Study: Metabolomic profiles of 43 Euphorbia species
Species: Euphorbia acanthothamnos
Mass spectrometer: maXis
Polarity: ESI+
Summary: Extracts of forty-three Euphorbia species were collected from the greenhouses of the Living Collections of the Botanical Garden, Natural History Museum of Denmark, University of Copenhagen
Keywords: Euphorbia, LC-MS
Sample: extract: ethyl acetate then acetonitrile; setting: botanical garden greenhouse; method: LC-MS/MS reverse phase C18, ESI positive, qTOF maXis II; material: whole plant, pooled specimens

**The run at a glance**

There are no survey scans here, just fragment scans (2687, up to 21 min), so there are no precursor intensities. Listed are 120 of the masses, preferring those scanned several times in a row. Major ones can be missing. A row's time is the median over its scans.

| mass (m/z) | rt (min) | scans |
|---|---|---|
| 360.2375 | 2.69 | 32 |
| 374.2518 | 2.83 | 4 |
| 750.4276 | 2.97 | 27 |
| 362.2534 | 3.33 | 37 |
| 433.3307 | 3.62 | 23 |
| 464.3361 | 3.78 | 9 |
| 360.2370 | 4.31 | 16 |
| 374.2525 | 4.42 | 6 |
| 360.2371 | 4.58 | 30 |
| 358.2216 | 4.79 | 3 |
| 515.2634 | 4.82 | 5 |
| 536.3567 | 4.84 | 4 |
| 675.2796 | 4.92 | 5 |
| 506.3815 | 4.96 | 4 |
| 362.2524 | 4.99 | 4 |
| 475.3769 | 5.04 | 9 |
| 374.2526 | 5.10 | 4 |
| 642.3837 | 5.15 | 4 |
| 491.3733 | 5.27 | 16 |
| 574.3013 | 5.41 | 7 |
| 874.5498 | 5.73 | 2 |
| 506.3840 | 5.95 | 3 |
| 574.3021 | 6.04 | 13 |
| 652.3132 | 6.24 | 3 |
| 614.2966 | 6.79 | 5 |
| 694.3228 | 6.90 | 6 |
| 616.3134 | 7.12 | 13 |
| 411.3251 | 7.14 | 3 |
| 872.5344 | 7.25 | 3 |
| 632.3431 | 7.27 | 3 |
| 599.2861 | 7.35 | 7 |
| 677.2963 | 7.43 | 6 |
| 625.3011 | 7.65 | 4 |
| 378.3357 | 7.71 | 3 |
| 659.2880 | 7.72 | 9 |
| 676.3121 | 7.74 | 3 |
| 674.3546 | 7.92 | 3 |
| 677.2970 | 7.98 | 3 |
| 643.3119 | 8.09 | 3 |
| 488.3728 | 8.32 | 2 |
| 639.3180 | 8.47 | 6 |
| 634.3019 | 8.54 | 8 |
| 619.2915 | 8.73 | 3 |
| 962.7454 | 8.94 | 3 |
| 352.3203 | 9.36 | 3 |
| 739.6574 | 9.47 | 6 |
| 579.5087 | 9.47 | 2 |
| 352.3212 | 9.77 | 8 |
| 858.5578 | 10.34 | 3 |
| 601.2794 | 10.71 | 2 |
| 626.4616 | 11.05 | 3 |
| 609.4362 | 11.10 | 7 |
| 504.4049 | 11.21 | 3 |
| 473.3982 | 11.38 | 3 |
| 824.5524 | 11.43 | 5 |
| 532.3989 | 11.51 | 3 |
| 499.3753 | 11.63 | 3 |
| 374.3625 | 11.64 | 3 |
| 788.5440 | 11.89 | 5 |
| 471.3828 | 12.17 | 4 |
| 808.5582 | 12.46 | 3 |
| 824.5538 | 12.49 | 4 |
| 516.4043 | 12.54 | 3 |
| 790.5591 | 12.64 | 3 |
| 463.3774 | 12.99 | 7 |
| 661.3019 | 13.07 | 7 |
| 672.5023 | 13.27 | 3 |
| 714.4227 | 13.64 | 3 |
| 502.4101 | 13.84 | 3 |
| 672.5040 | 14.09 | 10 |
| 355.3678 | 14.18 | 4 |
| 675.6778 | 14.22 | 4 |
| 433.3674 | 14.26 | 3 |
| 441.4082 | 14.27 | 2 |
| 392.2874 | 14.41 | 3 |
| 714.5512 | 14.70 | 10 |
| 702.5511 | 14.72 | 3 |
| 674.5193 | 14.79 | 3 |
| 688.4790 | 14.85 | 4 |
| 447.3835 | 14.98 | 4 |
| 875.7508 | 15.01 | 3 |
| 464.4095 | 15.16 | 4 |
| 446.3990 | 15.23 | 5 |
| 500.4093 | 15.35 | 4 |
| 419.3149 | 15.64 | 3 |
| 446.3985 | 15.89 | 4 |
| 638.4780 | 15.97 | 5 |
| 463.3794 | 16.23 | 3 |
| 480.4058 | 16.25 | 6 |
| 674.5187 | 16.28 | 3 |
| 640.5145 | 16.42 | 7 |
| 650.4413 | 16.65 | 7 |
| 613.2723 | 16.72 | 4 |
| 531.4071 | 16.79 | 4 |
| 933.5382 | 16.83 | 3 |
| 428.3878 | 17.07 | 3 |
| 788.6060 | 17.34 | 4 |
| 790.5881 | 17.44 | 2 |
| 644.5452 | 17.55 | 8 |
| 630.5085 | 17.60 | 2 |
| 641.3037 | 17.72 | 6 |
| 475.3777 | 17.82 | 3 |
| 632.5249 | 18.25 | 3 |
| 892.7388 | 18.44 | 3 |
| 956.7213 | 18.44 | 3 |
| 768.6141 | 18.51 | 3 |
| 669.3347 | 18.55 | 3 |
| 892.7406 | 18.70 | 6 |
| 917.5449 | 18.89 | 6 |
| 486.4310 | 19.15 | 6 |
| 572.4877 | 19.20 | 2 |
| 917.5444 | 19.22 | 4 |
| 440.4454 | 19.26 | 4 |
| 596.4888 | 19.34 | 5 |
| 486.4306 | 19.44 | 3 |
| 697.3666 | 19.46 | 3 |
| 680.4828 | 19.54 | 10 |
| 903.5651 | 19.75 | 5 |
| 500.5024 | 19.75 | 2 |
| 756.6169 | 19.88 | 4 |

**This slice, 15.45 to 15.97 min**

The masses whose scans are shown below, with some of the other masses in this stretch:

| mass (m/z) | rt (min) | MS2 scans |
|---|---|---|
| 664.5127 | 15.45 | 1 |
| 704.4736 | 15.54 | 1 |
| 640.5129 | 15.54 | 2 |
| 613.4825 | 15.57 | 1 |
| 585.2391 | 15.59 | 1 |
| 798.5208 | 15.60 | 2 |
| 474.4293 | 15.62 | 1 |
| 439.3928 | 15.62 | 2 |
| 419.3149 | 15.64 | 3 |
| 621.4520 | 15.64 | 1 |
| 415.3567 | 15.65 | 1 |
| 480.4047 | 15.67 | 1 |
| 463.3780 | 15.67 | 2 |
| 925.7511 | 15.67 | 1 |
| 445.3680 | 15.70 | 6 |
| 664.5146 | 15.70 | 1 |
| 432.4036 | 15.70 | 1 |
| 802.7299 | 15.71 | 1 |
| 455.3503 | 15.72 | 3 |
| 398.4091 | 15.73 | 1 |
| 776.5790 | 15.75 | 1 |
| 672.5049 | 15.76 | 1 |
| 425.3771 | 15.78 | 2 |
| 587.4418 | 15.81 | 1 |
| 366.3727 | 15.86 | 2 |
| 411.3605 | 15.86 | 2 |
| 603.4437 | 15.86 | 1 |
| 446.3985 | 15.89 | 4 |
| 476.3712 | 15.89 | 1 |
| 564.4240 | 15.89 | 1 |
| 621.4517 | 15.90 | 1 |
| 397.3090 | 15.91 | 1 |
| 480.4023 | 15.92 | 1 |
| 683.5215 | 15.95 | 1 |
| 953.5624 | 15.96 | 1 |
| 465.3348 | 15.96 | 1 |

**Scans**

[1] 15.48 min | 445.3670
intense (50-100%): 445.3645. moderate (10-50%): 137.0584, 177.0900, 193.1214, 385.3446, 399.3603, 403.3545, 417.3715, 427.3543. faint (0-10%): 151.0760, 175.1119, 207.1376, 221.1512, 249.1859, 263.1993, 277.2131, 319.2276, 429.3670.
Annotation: Ion formula C29H49O3+; adduct and structure open. Estimated probability 0.97.
Annotated peaks:
m/z 137.0584 C8H9O2+
m/z 177.0900 C11H13O2+
m/z 193.1214 C12H17O2+
m/z 207.1376 C13H19O2+
m/z 221.1512 C14H21O2+
m/z 263.1993 C17H27O2+
m/z 385.3446 C27H45O+ loss of C2H4O2
m/z 399.3603 C28H47O+ loss of CH2O2
m/z 403.3545 C27H47O2+ loss of C2H2O
m/z 417.3715 C28H49O2+ loss of CO
m/z 427.3543 C29H47O2+ loss of H2O
m/z 445.3645 precursor

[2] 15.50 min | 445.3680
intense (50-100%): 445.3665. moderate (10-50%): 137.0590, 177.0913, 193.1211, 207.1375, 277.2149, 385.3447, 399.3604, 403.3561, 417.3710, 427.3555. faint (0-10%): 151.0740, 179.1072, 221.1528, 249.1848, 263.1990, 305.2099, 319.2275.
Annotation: Ion formula C29H49O3+; adduct and structure open. Estimated probability 0.97. Likely class: Prenol lipids.
Annotated peaks:
m/z 137.0590 C8H9O2+
m/z 151.0740 C9H11O2+
m/z 193.1211 C12H17O2+
m/z 207.1375 C13H19O2+
m/z 221.1528 C14H21O2+
m/z 263.1990 C17H27O2+
m/z 277.2149 C18H29O2+
m/z 305.2099 C19H29O3+
m/z 385.3447 C27H45O+ loss of C2H4O2
m/z 399.3604 C28H47O+ loss of CH2O2
m/z 403.3561 C27H47O2+ loss of C2H2O
m/z 417.3710 C28H49O2+ loss of CO
m/z 427.3555 C29H47O2+ loss of H2O
m/z 445.3665 precursor

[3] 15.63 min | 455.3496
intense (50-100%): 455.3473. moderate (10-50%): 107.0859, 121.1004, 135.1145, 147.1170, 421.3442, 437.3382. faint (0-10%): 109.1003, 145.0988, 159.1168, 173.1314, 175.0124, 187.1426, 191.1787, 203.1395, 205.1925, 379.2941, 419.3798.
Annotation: Best ion formula, uncertain: C30H47O3+. A better scan would help confirm this.

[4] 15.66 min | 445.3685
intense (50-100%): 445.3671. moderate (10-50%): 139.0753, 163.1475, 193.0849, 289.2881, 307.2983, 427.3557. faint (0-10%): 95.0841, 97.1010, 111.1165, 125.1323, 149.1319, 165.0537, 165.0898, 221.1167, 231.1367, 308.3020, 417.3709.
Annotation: Ion formula C29H49O3+; adduct and structure open. Estimated probability 0.91.
Annotated peaks:
m/z 95.0841 C7H11+
m/z 97.1010 C7H13+
m/z 111.1165 C8H15+
m/z 125.1323 C9H17+
m/z 139.0753 C8H11O2+
m/z 149.1319 C11H17+
m/z 163.1475 C12H19+
m/z 165.0537 C9H9O3+
m/z 165.0898 C10H13O2+
m/z 193.0849 C11H13O3+
m/z 221.1167 C13H17O3+
m/z 231.1367 C15H19O2+
m/z 289.2881 C21H37+
m/z 307.2983 C21H39O+
m/z 417.3709 C28H49O2+ loss of CO
m/z 427.3557 C29H47O2+ loss of H2O
m/z 445.3671 precursor

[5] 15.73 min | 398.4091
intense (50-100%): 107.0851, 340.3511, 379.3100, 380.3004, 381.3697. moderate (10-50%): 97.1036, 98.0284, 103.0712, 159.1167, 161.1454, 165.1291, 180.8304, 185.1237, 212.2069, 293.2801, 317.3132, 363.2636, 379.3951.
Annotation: Small ions: 107.0851 C8H11+.

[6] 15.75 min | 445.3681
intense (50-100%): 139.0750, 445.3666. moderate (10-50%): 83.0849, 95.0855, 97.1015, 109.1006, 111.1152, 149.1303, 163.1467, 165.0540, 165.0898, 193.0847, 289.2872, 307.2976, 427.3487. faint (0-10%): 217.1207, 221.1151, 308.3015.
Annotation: Ion formula C29H49O3+; adduct and structure open. Estimated probability 0.91.
Annotated peaks:
m/z 83.0849 C6H11+
m/z 95.0855 C7H11+
m/z 97.1015 C7H13+
m/z 109.1006 C8H13+
m/z 111.1152 C8H15+
m/z 139.0750 C8H11O2+
m/z 163.1467 C12H19+
m/z 165.0540 C9H9O3+
m/z 165.0898 C10H13O2+
m/z 193.0847 C11H13O3+
m/z 217.1207 C14H17O2+
m/z 221.1151 C13H17O3+
m/z 289.2872 C21H37+
m/z 307.2976 C21H39O+
m/z 445.3666 precursor

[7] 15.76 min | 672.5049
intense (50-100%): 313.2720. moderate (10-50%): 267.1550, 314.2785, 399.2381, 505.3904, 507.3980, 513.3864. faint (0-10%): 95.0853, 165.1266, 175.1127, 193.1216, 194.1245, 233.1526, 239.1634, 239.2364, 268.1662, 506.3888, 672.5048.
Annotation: Small ions: 165.1266 C11H17O+, 95.0853 C7H11+.

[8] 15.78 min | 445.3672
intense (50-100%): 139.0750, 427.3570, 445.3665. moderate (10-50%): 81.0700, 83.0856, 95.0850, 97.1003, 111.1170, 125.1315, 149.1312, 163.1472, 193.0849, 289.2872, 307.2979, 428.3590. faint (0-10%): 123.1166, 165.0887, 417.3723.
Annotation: Ion formula C29H49O3+; adduct and structure open. Estimated probability 0.98.
Annotated peaks:
m/z 81.0700 C6H9+
m/z 83.0856 C6H11+
m/z 95.0850 C7H11+
m/z 97.1003 C7H13+
m/z 111.1170 C8H15+
m/z 123.1166 C9H15+
m/z 125.1315 C9H17+
m/z 139.0750 C8H11O2+
m/z 149.1312 C11H17+
m/z 163.1472 C12H19+
m/z 193.0849 C11H13O3+
m/z 289.2872 C21H37+
m/z 307.2979 C21H39O+
m/z 445.3665 precursor

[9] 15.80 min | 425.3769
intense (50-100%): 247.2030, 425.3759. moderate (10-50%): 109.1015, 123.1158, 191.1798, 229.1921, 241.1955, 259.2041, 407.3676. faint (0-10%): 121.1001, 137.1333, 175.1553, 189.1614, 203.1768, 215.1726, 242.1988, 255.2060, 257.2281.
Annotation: Best ion formula, uncertain: C30H49O+. May be an in-source fragment. Estimated probability 0.81.
Annotated peaks:
m/z 123.1158 C9H15+
m/z 247.2030 C17H27O+
m/z 259.2041 C18H27O+
m/z 425.3759 precursor

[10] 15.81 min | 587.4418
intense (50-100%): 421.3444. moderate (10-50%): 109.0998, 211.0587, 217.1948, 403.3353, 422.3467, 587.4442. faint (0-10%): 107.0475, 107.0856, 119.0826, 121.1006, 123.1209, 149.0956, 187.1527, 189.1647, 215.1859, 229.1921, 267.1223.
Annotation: Small ions: 149.0956 C10H13O+, 109.0998 C8H13+.

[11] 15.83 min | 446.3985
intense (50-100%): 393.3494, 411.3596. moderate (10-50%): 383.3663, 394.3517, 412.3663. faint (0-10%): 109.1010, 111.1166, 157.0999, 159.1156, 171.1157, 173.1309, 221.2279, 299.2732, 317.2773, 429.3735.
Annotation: Ion C29H52NO2+, likely [M+NH4]+ of C29H48O2; structure open. Estimated probability 0.97.
Annotated peaks:
m/z 109.1010 C8H13+
m/z 111.1166 C8H15+
m/z 157.0999 C12H13+
m/z 159.1156 C12H15+
m/z 171.1157 C13H15+
m/z 173.1309 C13H17+
m/z 383.3663 C28H47+ loss of CH5NO2
m/z 393.3494 C29H45+ loss of 2 H2O + NH3
m/z 411.3596 C29H47O+ loss of H2O + NH3
m/z 412.3663 C29H48O+•

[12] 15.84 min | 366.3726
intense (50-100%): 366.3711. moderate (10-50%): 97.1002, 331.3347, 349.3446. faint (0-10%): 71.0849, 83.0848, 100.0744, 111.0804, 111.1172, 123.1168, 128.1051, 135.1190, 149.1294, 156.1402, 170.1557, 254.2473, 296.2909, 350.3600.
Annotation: A weak lead: FA 24:1 amide, C24H47NO, [M+H]+. Estimated probability 0.52.
Annotated peaks:
m/z 71.0849 C5H11+
m/z 83.0848 C6H11+
m/z 97.1002 C7H13+
m/z 100.0744 C5H10NO+
m/z 111.0804 C7H11O+
m/z 123.1168 C9H15+
m/z 254.2473 C16H32NO+
m/z 331.3347 C24H43+ loss of H2O + NH3
m/z 349.3446 C24H45O+ loss of NH3
m/z 366.3711 precursor

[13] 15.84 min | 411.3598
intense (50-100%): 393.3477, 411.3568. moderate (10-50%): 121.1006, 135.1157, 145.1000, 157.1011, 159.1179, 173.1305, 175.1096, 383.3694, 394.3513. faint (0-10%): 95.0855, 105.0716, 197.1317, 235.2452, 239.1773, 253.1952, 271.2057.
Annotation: Losses from the precursor: H2O to 393.3477. Formula candidates: C29H47O+, score 0.72. If C29H47O+: fragment formulas: 393.3477 C29H45+, 239.1773 C18H23+, 197.1317 C15H17+, 173.1305 C13H17+, 157.1011 C12H13+, 145.1000 C11H13+, 135.1157 C10H15+, 95.0855 C7H11+.

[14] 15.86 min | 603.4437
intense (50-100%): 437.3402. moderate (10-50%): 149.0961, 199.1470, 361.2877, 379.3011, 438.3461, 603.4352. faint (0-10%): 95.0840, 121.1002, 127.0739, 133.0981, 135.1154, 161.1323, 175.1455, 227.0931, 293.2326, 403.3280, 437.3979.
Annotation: Small ions: 135.1154 C10H15+.

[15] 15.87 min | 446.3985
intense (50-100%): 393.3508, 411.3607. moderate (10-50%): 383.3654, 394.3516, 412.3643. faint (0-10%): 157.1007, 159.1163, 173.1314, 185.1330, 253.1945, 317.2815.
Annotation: Ion C29H52NO2+, likely [M+NH4]+ of C29H48O2; structure open. Estimated probability 0.98.
Annotated peaks:
m/z 157.1007 C12H13+
m/z 159.1163 C12H15+
m/z 173.1314 C13H17+
m/z 317.2815 C22H37O+
m/z 383.3654 C28H47+ loss of CH5NO2
m/z 393.3508 C29H45+ loss of 2 H2O + NH3
m/z 411.3607 C29H47O+ loss of H2O + NH3

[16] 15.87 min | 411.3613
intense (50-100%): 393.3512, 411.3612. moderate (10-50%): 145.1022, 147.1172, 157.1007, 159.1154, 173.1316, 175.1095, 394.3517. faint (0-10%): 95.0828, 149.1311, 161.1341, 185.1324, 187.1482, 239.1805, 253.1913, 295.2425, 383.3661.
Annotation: Best ion formula, uncertain: C29H47O+. The call may need more than this one scan.

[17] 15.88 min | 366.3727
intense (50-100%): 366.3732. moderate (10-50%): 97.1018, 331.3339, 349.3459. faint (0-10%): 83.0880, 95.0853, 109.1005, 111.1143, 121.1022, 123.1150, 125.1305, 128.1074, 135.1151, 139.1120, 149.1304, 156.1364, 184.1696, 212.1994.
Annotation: Losses from the precursor: H2O + NH3 to 331.3339. Small ions: 109.1005 C8H13+, 95.0853 C7H11+.

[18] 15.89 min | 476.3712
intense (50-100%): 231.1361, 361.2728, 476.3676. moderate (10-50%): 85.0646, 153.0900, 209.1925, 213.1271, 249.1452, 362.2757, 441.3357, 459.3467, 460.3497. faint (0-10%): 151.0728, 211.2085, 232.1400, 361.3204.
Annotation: Best ion formula, uncertain: C29H50NO4+. Estimated probability 0.51.
Annotated peaks:
m/z 85.0646 C5H9O+
m/z 153.0900 C9H13O2+
m/z 231.1361 C15H19O2+
m/z 361.2728 C23H37O3+
m/z 476.3676 precursor

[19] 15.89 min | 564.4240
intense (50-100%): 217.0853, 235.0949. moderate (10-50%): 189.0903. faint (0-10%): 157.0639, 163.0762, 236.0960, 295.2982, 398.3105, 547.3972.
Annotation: Best ion formula, uncertain: C33H58NO6+. Estimated probability 0.81.
Possible structures for C33H54O6 [M+NH4]+ (probability):
CCCCCCCCCCCCCCCCCCOC(=O)CC1CC(O)CC2(CCC3(C=CC(=O)C=C3)O2)O1 32%
none of these 68%
Annotated peaks:
m/z 157.0639 C11H9O+
m/z 189.0903 C12H13O2+
m/z 217.0853 C13H13O3+
m/z 235.0949 C13H15O4+
m/z 295.2982 C20H39O+
m/z 547.3972 C33H55O6+ loss of NH3

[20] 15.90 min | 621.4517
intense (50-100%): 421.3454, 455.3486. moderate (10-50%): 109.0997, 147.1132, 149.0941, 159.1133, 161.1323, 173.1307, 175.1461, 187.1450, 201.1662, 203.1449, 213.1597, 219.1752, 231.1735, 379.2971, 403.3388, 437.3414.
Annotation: Best ion formula, uncertain: C40H61O5+. Estimated probability 0.56.
Annotated peaks:
m/z 109.0997 C8H13+
m/z 173.1307 C13H17+
m/z 175.1461 C13H19+
m/z 231.1735 C16H23O+
m/z 379.2971 C27H39O+
m/z 403.3388 C23H47O5+
m/z 421.3454 C30H45O+
m/z 455.3486 C30H47O3+

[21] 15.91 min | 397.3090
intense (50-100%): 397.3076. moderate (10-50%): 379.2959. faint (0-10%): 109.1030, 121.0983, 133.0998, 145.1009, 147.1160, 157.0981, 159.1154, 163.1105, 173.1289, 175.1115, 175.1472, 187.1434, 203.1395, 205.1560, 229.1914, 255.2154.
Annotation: Ion formula C27H41O2+; adduct and structure open. Estimated probability 0.94.
Annotated peaks:
m/z 133.0998 C10H13+
m/z 145.1009 C11H13+
m/z 147.1160 C11H15+
m/z 159.1154 C12H15+
m/z 163.1105 C11H15O+
m/z 175.1115 C12H15O+
m/z 175.1472 C13H19+
m/z 379.2959 C27H39O+ loss of H2O
m/z 397.3076 precursor

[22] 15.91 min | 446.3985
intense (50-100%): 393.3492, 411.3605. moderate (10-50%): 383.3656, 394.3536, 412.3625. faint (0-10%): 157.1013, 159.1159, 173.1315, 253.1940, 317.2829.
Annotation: Ion C29H52NO2+, likely [M+NH4]+ of C29H48O2; structure open. Estimated probability 0.98.
Annotated peaks:
m/z 159.1159 C12H15+
m/z 173.1315 C13H17+
m/z 317.2829 C22H37O+
m/z 383.3656 C28H47+ loss of CH5NO2
m/z 393.3492 C29H45+ loss of 2 H2O + NH3
m/z 411.3605 C29H47O+ loss of H2O + NH3

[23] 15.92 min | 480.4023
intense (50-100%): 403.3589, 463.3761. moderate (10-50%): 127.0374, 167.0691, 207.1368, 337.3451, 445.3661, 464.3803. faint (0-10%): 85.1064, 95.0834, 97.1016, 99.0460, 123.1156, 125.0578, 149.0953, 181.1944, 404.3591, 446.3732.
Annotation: Ion C29H54NO4+, likely [M+NH4]+ of C29H50O4; structure open. A better scan would help confirm this. Estimated probability 0.83.
Possible structures for C29H50O4 [M+NH4]+ (probability):
Alpha-Tocospiro A, CC(=O)C1(O)C(C)=C(C)C(=O)C12CCC(C)(CCCC(C)CCCC(C)CCCC(C)C)O2 30%
CC(=O)C12OC(C)(CCCC(C)CCCC(C)CCCC(C)C)CCC1(O)C(=O)C(C)=C2C 12%
none of these 58%
Annotated peaks:
m/z 123.1156 C9H15+
m/z 127.0374 C6H7O3+
m/z 149.0953 C10H13O+
m/z 167.0691 C9H11O3+
m/z 181.1944 C13H25+
m/z 207.1368 C13H19O2+
m/z 337.3451 C23H45O+
m/z 445.3661 C29H49O3+ loss of H2O + NH3
m/z 463.3761 C29H51O4+ loss of NH3

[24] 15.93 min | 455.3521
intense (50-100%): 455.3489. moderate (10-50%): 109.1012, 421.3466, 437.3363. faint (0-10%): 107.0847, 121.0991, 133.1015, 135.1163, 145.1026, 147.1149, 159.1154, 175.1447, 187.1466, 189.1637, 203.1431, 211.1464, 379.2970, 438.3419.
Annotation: Ion formula C30H47O3+; adduct and structure open.

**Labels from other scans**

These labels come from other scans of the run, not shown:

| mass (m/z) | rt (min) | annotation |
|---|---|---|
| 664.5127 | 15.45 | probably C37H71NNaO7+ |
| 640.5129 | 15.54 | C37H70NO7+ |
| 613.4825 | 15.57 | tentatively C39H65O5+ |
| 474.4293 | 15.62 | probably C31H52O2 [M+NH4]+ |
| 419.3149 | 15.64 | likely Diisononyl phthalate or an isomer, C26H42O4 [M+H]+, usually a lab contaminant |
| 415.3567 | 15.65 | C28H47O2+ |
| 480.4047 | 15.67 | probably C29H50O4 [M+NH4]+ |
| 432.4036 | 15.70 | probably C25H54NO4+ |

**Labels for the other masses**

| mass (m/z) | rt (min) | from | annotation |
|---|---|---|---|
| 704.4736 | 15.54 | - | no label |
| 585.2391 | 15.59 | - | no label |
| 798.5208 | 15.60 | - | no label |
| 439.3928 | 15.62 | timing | probably [M+H-H2O]+ of the molecule that gives 474.4293 (C31H52O2) |
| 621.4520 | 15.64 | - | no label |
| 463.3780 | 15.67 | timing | probably [M+H]+ of the molecule that gives 480.4047 (C29H50O4) |
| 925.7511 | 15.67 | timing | probably [2M+H]+ of the molecule that gives 480.4047 (C29H50O4) |
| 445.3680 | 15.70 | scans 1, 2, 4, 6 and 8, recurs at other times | C29H49O3+ (perhaps background, or a peak's tail) |
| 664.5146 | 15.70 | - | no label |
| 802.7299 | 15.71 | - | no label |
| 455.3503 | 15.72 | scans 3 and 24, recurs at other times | tentatively C30H47O3+ (perhaps background, or a peak's tail) |
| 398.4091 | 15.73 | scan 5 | no label |
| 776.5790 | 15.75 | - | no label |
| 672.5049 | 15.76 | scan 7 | no label |
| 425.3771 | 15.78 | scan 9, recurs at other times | tentatively C30H49O+ (perhaps background, or a peak's tail) |
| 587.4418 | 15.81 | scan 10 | no label |
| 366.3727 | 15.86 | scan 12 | tentatively FA 24:1 amide, C24H47NO [M+H]+, usually a lab contaminant |
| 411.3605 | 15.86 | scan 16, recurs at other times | tentatively C29H47O+ (perhaps background, or a peak's tail) |
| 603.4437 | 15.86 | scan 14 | no label |
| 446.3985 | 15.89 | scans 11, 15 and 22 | probably C29H48O2 [M+NH4]+ |
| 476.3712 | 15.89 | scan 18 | tentatively C29H50NO4+ |
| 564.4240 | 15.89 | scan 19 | tentatively C33H58NO6+ |
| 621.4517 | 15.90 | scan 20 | tentatively C40H61O5+ |
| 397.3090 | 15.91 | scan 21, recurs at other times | C27H41O2+ (perhaps background, or a peak's tail) |
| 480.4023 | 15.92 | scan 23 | probably C29H50O4 [M+NH4]+ |
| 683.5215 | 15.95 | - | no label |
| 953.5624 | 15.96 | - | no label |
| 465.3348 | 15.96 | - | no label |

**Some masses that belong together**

- At 15.62 min, 2 masses probably come from one molecule, C31H52O2: 474.4293 [M+NH4]+ and 439.3928 [M+H-H2O]+.
- At 15.67 min, 3 masses probably come from one molecule, C29H50O4: 480.4047 [M+NH4]+, 463.3780 [M+H]+ and 925.7511 [2M+H]+.